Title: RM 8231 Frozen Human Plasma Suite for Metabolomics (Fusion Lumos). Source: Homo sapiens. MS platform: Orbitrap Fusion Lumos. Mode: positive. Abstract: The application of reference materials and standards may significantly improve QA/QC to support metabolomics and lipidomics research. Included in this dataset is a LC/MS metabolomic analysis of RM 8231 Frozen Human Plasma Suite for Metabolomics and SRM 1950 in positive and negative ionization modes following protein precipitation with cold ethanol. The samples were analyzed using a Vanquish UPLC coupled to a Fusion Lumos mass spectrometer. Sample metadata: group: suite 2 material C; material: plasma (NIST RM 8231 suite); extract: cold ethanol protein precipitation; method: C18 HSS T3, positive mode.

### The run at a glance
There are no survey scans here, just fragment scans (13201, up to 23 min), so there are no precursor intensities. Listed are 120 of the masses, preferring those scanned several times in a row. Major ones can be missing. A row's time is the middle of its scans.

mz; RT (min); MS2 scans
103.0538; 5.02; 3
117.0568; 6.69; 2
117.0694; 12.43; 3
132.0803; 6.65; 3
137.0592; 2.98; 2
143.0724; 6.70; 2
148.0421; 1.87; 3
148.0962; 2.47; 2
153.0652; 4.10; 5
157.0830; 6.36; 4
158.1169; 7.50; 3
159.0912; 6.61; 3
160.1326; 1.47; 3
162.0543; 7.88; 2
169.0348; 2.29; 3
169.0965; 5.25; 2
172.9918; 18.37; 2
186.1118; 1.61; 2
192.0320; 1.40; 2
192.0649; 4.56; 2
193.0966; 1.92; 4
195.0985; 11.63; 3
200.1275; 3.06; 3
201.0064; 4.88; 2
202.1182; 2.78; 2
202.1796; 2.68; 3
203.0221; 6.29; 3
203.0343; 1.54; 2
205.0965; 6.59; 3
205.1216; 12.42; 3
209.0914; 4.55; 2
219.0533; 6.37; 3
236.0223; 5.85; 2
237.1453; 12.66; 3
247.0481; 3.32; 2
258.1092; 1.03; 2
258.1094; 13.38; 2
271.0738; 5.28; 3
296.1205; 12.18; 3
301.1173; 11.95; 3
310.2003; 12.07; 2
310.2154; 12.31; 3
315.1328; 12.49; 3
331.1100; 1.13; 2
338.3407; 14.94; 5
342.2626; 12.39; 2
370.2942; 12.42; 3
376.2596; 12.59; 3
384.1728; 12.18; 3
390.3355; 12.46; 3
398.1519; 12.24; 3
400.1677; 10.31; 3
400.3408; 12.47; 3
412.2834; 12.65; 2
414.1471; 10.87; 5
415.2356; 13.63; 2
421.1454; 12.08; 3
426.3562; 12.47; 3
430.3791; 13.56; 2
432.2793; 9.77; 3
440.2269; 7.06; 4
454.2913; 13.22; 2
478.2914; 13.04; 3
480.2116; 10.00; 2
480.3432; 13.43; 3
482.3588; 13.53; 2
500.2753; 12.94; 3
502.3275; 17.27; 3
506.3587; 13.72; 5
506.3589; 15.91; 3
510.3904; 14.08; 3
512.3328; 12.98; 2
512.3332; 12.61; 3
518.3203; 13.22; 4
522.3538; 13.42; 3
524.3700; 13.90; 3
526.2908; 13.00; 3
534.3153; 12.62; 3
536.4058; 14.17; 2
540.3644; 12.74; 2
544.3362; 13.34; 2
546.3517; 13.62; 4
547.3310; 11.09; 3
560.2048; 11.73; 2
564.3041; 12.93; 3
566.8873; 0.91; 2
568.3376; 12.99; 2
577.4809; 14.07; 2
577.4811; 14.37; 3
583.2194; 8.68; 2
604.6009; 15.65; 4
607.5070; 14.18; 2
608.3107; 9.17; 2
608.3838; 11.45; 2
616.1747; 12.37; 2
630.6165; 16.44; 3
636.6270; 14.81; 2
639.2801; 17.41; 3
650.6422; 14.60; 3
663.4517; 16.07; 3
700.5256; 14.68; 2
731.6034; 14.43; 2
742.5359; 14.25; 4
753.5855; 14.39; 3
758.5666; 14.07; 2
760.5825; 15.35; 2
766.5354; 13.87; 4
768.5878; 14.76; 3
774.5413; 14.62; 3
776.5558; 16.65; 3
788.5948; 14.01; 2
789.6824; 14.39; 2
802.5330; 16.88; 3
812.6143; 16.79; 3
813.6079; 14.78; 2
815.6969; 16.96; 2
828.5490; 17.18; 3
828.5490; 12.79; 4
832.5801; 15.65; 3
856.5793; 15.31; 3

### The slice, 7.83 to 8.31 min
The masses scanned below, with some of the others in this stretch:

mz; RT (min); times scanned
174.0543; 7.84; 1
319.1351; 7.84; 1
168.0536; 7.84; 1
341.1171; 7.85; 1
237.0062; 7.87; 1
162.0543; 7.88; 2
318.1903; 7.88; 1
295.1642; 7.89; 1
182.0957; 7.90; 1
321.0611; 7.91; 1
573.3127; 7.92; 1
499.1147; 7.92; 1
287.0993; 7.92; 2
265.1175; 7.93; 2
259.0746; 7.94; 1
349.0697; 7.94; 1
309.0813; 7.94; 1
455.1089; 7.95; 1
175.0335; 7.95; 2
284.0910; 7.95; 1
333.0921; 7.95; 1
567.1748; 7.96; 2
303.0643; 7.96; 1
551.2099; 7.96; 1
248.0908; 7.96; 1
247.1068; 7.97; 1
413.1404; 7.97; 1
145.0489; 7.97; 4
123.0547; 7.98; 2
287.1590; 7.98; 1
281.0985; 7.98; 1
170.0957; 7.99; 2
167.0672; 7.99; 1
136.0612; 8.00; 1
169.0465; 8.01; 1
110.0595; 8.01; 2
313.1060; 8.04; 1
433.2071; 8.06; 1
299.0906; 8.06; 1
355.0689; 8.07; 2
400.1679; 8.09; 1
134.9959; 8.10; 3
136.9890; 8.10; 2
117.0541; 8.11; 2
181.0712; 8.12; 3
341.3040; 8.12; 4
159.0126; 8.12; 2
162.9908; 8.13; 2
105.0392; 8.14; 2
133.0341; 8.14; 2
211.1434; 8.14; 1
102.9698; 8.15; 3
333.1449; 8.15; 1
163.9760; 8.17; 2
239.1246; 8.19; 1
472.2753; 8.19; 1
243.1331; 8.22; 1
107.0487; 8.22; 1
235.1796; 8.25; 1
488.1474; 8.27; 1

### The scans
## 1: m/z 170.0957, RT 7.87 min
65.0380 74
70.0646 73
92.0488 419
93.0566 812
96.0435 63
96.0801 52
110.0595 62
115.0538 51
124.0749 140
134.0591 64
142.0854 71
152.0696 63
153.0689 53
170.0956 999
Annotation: The ion is C12H12N+.
Peak assignments: 65.0380: C5H5+ (C7H7N lost); 70.0646: C4H8N+ (C8H4 lost); 92.0488: C6H6N+ (C6H6 lost); 93.0566: C6H7N+•; 115.0538: C9H7+ (C3H5N lost); 153.0689: C12H9+ (NH3 lost); 170.0956: precursor

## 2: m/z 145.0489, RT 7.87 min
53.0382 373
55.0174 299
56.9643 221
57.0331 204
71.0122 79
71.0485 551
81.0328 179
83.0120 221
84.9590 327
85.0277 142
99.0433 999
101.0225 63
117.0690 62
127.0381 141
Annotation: The ion is C6H9O4+.
Peak assignments: 53.0382: C4H5+ (C2H4O4 lost); 55.0174: C3H3O+ (C3H6O3 lost); 57.0331: C3H5O+ (C3H4O3 lost); 71.0122: C3H3O2+ (C3H6O2 lost); 71.0485: C4H7O+ (C2H2O3 lost); 81.0328: C5H5O+ (CH2O2 + H2O lost); 83.0120: C4H3O2+ (C2H6O2 lost); 85.0277: C4H5O2+ (C2H4O2 lost); 99.0433: C5H7O2+ (CH2O2 lost); 101.0225: C4H5O3+ (C2H4O lost); 127.0381: C6H7O3+ (H2O lost)

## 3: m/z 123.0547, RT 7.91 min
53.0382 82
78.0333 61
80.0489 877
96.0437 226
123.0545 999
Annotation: C6H6N2O, seen as [M+H]+. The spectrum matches Nicotinamide, c1(C(N)=O)cccnc1 (MSI level 2).
Peak assignments: 53.0382: C4H5+ (C2H2N2O lost); 78.0333: C5H4N+ (CH3NO lost); 80.0489: C5H6N+ (HNCO lost); 96.0437: C5H6NO+ (HCN lost); 123.0545: precursor

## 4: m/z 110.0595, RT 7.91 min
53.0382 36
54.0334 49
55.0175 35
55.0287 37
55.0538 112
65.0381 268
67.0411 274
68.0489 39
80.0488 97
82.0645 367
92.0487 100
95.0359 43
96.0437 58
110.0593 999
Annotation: The ion is C6H8NO+.
Peak assignments: 53.0382: C4H5+ (C2H3NO lost); 54.0334: C3H4N+ (C3H4O lost); 55.0175: C3H3O+ (C3H5N lost); 55.0538: C4H7+ (C2HNO lost); 65.0381: C5H5+ (CH3NO lost); 68.0489: C4H6N+ (C2H2O lost); 80.0488: C5H6N+ (CH2O lost); 82.0645: C5H8N+ (CO lost); 92.0487: C6H6N+ (H2O lost); 95.0359: C5H5NO+•; 96.0437: C5H6NO+ (CH2 lost); 110.0593: precursor

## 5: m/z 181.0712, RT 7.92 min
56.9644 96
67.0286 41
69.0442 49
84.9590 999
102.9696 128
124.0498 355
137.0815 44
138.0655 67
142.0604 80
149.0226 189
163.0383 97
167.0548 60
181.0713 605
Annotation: Ion formula probably C7H9N4O2+. A better scan would help confirm this.

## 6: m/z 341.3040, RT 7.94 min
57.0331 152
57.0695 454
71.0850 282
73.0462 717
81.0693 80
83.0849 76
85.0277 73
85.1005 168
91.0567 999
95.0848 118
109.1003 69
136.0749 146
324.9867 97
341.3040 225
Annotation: The ion is C21H41O3+. Some main peaks are unassigned, so the spectrum may be mixed.

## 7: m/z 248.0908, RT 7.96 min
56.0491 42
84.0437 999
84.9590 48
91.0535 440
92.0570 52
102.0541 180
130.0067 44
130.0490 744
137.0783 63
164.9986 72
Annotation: [M+H-H2O]+ of C13H15NO5; a weak lead is N-Phenylacetylglutamic acid, O=C(O)CCC(NC(=O)Cc1ccccc1)C(=O)O or something close to it.
Structure candidates for C13H15NO5 [M+H-H2O]+, most likely first: N-Phenylacetylglutamic acid, O=C(O)CCC(NC(=O)Cc1ccccc1)C(=O)O: 0.43; not listed: 0.57
Peak assignments: 56.0491: C3H6N+ (C10H8O4 lost); 84.0437: C4H6NO+ (C9H8O3 lost); 91.0535: C7H7+ (C6H7NO4 lost); 102.0541: C4H8NO2+ (C9H6O2 lost); 130.0490: C5H8NO3+ (C8H6O lost)

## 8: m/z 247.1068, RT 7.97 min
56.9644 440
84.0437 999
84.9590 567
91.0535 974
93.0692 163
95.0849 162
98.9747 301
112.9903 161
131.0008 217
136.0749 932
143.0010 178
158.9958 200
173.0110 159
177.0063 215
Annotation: C13H15N2O3+; most likely C13H14N2O3 as [M+H]+. No structure assigned.
Structure candidates, most likely first: Antineoplaston A10, O=C1CCC(NC(=O)Cc2ccccc2)C(=O)N1 as [M+H]+: 0.36; Phenylacetylglutamine, NC(=O)CCC(NC(=O)Cc1ccccc1)C(=O)O as [M+H-H2O]+: 0.16; O=C1CCC(NC(=O)C2=CC=CCC=C2)C(=O)N1 as [M+H]+: 0.10; not listed: 0.38
Peak assignments: 84.0437: C4H6NO+ (C9H9NO2 lost); 91.0535: C7H7+ (C6H8N2O3 lost); 93.0692: C7H9+ (C6H6N2O3 lost); 95.0849: C7H11+ (C6H4N2O3 lost); 136.0749: C8H10NO+ (C5H5NO2 lost)

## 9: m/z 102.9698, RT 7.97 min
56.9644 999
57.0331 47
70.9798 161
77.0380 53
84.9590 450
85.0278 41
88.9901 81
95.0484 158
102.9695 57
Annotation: Probably not a sample metabolite as such: calcium adduct ion, CaCH3O3+.

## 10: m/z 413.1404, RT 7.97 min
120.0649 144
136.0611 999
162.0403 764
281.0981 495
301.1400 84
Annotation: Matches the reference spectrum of N6-Threonylcarbamoyladenosine. Formula C15H20N6O8, ion [M+H]+, structure c1(NC(=O)NC(C(=O)O)C(C)O)ncnc2c1ncn2C1OC(CO)C(O)C1O.
Peak assignments: 120.0649: C4H10NO3+ (piece *NC(C(=O)O)C(C)O); 136.0611: C5H6N5+ protonated adenine; 162.0403: C6H4N5O+; 281.0981: C10H13N6O4+ (piece *n1cnc2c(NC(=O)NC(C(=O)O)C(C)O)ncnc21)

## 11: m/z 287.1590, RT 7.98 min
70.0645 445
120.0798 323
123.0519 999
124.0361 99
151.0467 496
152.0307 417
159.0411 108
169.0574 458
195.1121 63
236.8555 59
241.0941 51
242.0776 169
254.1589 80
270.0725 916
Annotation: Fragments with one fitting formula: 120.0798 C8H10N+, 70.0645 C4H8N+. No confident formula. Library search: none.

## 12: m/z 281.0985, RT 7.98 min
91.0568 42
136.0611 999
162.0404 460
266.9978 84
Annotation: Tentatively 3-hydroxy-2-(7H-purin-6-ylcarbamoylamino)butanoic acid, CC(O)C(NC(=O)Nc1ncnc2nc[nH]c12)C(=O)O (C10H12N6O4, [M+H]+).
Structure candidates for C10H12N6O4 [M+H]+, most likely first: 3-hydroxy-2-(7H-purin-6-ylcarbamoylamino)butanoic acid, CC(O)C(NC(=O)Nc1ncnc2nc[nH]c12)C(=O)O: 0.66; not listed: 0.34
Peak assignments: 136.0611: C5H6N5+ (C5H7NO4 lost); 162.0404: C6H4N5O+ (C4H9NO3 lost)

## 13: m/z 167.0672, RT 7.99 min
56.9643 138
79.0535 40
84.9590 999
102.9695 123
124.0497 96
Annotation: Likely inorganic or metal-containing ion. A better scan would help confirm this.

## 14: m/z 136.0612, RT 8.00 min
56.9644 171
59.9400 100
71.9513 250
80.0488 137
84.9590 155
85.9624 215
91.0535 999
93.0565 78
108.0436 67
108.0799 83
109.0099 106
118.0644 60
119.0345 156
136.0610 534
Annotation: The ion is C5H6N5+.

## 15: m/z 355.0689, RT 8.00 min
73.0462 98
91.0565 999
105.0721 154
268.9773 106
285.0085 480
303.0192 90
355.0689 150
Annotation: Likely siloxane background ion.

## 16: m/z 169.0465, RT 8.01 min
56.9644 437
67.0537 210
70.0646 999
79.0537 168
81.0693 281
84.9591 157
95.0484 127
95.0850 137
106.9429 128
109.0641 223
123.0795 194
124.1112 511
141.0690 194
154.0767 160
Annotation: Fragments with one fitting formula: 67.0537 C5H7+. No confident formula. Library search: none.

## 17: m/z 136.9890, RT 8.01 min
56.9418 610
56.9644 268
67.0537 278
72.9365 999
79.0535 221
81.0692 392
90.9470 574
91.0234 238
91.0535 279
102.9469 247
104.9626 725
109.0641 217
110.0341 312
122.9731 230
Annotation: Probably not a sample metabolite as such: iron adduct ion, FeC2H9O3+.

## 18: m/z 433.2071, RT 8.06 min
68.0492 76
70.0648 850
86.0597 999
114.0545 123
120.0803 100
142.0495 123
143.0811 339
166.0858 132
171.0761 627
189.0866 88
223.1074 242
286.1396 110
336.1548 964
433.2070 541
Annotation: C21H29N4O6+; most likely C21H28N4O6 as [M+H]+. No structure assigned.
Structure candidates for C21H28N4O6 [M+H]+, most likely first: O=C(CNC(=O)C1CC(O)CN1C(=O)C1CCCN1)NC(Cc1ccccc1)C(=O)O (in silico): 0.21; not listed: 0.79
Peak assignments: 68.0492: C4H6N+; 70.0648: C4H8N+; 86.0597: C4H8NO+; 114.0545: C5H8NO2+; 120.0803: C8H10N+; 142.0495: C6H8NO3+; 143.0811: C6H11N2O2+; 166.0858: C9H12NO2+; 171.0761: C7H11N2O3+; 189.0866: C7H13N2O4+; 433.2070: precursor

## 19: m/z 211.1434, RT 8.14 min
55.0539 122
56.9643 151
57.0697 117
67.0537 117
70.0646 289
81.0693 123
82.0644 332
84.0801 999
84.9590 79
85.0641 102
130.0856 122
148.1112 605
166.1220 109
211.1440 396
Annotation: C11H19N2O2+; most likely C11H18N2O2 as [M+H]+. No structure assigned. Likely class: Carboxylic acids and derivatives.
Structure candidates for C11H18N2O2 [M+H]+, most likely first: NC(CCCCN1C=CC=CC1)C(=O)O (in silico): 0.09; NC(CCCCNC1=CC=CC1)C(=O)O (in silico): 0.08; not listed: 0.83
Peak assignments: 55.0539: C4H7+ (C7H12N2O2 lost); 57.0697: C4H9+ (C7H10N2O2 lost); 67.0537: C5H7+ (C6H12N2O2 lost); 70.0646: C4H8N+ (C7H11NO2 lost); 81.0693: C6H9+ (C5H10N2O2 lost); 82.0644: C5H8N+ (C6H11NO2 lost); 84.0801: C5H10N+ (C6H9NO2 lost); 85.0641: C5H9O+ (C6H10N2O lost); 130.0856: C6H12NO2+ (C5H7N lost); 148.1112: C10H14N+ (CH5NO2 lost); 166.1220: C10H16NO+ (CH3NO lost); 211.1440: precursor

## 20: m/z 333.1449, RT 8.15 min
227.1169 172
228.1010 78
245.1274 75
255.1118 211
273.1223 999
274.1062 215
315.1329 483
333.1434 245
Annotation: The ion is C17H21N2O5+.
Structure candidates for C17H20N2O5 [M+H]+, most likely first: CC1=C(CCC(=O)O)C(=O)NC1=Cc1[nH]cc(CCC(=O)O)c1C (in silico): 0.06; CCC1=C(C)C(=O)NC1=Cc1[nH]c(C(=O)O)c(CCC(=O)O)c1C: 0.05; not listed: 0.89
Peak assignments: 227.1169: C14H15N2O+ (C3H6O4 lost); 228.1010: C14H14NO2+ (C3H7NO3 lost); 245.1274: C14H17N2O2+ (C3H4O3 lost); 255.1118: C15H15N2O2+ (C2H6O3 lost); 273.1223: C15H17N2O3+ (C2H4O2 lost); 274.1062: C15H16NO4+ (C2H5NO lost); 315.1329: C17H19N2O4+ (H2O lost); 333.1434: precursor

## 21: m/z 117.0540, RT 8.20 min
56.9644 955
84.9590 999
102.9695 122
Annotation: Ion formula probably C5H9O3+. This spectrum alone may not be enough to confirm it. Some main peaks are unassigned, so the spectrum may be mixed.

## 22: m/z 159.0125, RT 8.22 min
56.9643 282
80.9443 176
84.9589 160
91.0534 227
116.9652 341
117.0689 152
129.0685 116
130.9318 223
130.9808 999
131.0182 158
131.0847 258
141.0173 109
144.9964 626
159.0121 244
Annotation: Losses from the precursor: CO to 131.0182, C2H4 to 130.9808, C3H6 to 116.9652. No confident formula. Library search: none.

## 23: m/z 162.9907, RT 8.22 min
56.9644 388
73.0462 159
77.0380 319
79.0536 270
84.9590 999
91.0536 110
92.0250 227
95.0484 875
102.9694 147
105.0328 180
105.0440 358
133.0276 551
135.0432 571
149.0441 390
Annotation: Probably not a sample metabolite as such: calcium adduct ion, CaC3H7O5+.

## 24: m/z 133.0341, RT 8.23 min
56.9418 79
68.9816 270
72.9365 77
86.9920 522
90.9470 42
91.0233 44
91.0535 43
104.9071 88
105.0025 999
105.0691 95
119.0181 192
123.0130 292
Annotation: Probably not a sample metabolite as such: magnesium adduct ion, MgC3H9O4+.

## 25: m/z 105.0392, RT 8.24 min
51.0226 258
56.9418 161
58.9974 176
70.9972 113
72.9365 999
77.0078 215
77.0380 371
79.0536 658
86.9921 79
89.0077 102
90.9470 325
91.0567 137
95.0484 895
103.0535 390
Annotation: Losses from the precursor: C2H4 to 77.0078, C2H6O to 58.9974. No confident formula. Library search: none.

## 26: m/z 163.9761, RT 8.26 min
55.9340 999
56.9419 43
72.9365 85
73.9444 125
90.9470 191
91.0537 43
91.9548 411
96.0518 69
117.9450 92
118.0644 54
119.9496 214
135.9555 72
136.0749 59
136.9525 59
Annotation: Likely inorganic or metal-containing ion.

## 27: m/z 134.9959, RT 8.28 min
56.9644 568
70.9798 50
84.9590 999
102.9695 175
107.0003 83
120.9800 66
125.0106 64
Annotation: Probably not a sample metabolite as such: calcium adduct ion, CaC2H7O4+.

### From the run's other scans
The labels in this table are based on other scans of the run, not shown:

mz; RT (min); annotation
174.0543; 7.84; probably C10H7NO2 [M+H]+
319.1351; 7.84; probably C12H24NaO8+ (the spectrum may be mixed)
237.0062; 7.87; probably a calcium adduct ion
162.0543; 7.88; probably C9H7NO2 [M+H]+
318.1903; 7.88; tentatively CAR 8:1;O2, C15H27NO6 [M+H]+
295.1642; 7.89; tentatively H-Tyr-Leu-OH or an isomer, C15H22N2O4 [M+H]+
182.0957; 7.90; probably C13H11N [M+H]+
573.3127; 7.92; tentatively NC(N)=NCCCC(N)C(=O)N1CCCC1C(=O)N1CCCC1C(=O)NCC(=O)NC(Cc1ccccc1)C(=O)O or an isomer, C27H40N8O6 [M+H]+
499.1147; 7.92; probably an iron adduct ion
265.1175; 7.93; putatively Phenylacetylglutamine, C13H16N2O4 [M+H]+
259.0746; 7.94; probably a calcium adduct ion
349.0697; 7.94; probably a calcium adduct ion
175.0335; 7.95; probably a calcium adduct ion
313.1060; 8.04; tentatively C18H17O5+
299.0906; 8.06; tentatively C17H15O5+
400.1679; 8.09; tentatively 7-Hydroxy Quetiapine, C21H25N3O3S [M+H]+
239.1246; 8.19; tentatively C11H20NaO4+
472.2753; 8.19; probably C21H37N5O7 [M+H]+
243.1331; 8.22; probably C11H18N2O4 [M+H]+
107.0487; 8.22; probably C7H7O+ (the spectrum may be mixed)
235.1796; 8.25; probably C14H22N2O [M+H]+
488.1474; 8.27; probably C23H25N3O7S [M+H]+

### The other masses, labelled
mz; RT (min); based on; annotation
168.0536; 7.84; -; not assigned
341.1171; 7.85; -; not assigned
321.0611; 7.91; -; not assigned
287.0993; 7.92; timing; probably [M+Na]+ of the molecule that gives 265.1175 (putatively Phenylacetylglutamine)
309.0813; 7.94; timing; probably [M+2Na-H]+ of the molecule that gives 265.1175 (putatively Phenylacetylglutamine)
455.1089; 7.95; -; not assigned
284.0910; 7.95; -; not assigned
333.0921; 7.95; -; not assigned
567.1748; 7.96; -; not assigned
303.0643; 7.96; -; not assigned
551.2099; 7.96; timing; probably [2M+Na]+ of the molecule that gives 265.1175 (putatively Phenylacetylglutamine)
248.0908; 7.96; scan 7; tentatively N-Phenylacetylglutamic acid or an isomer, C13H15NO5 [M+H-H2O]+
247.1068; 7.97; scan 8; probably C13H14N2O3 [M+H]+
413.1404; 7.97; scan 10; putatively N6-Threonylcarbamoyladenosine, C15H20N6O8 [M+H]+
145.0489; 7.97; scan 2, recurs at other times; C6H9O4+ (perhaps background, or a peak's tail)
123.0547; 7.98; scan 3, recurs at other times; putatively Nicotinamide, C6H6N2O [M+H]+ (perhaps background, or a peak's tail)
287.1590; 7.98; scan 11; not assigned
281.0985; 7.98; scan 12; tentatively 3-hydroxy-2-(7H-purin-6-ylcarbamoylamino)butanoic acid, C10H12N6O4 [M+H]+
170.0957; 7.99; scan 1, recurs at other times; C12H12N+ (perhaps background, or a peak's tail)
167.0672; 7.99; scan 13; probably an inorganic or metal-containing ion
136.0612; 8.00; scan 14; probably C5H6N5+
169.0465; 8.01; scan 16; not assigned
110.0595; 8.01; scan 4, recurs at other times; C6H8NO+ (perhaps background, or a peak's tail)
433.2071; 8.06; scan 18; probably C21H28N4O6 [M+H]+
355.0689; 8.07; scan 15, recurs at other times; probably a siloxane background ion (perhaps background, or a peak's tail)
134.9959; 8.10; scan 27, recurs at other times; probably a calcium adduct ion (perhaps background, or a peak's tail)
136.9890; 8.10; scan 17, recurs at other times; probably an iron adduct ion (perhaps background, or a peak's tail)
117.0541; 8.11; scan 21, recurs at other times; tentatively C5H9O3+ (the spectrum may be mixed) (perhaps background, or a peak's tail)
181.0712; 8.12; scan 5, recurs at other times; tentatively C7H9N4O2+ (perhaps background, or a peak's tail)
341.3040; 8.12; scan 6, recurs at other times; probably C21H41O3+ (the spectrum may be mixed) (perhaps background, or a peak's tail)
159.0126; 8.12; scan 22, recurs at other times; not assigned (perhaps background, or a peak's tail)
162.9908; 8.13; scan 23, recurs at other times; probably a calcium adduct ion (perhaps background, or a peak's tail)
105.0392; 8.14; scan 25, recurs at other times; not assigned (perhaps background, or a peak's tail)
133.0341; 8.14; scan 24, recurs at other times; probably a magnesium adduct ion (perhaps background, or a peak's tail)
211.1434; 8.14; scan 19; probably C11H18N2O2 [M+H]+
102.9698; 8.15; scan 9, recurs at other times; probably a calcium adduct ion (perhaps background, or a peak's tail)
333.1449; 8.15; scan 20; C17H21N2O5+
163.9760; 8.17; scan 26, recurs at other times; probably an inorganic or metal-containing ion (perhaps background, or a peak's tail)

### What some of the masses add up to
- At 7.93 min, 4 masses probably come from one molecule, putatively Phenylacetylglutamine (C13H16N2O4): 265.1175 [M+H]+, 287.0993 [M+Na]+, 309.0813 [M+2Na-H]+ and 551.2099 [2M+Na]+.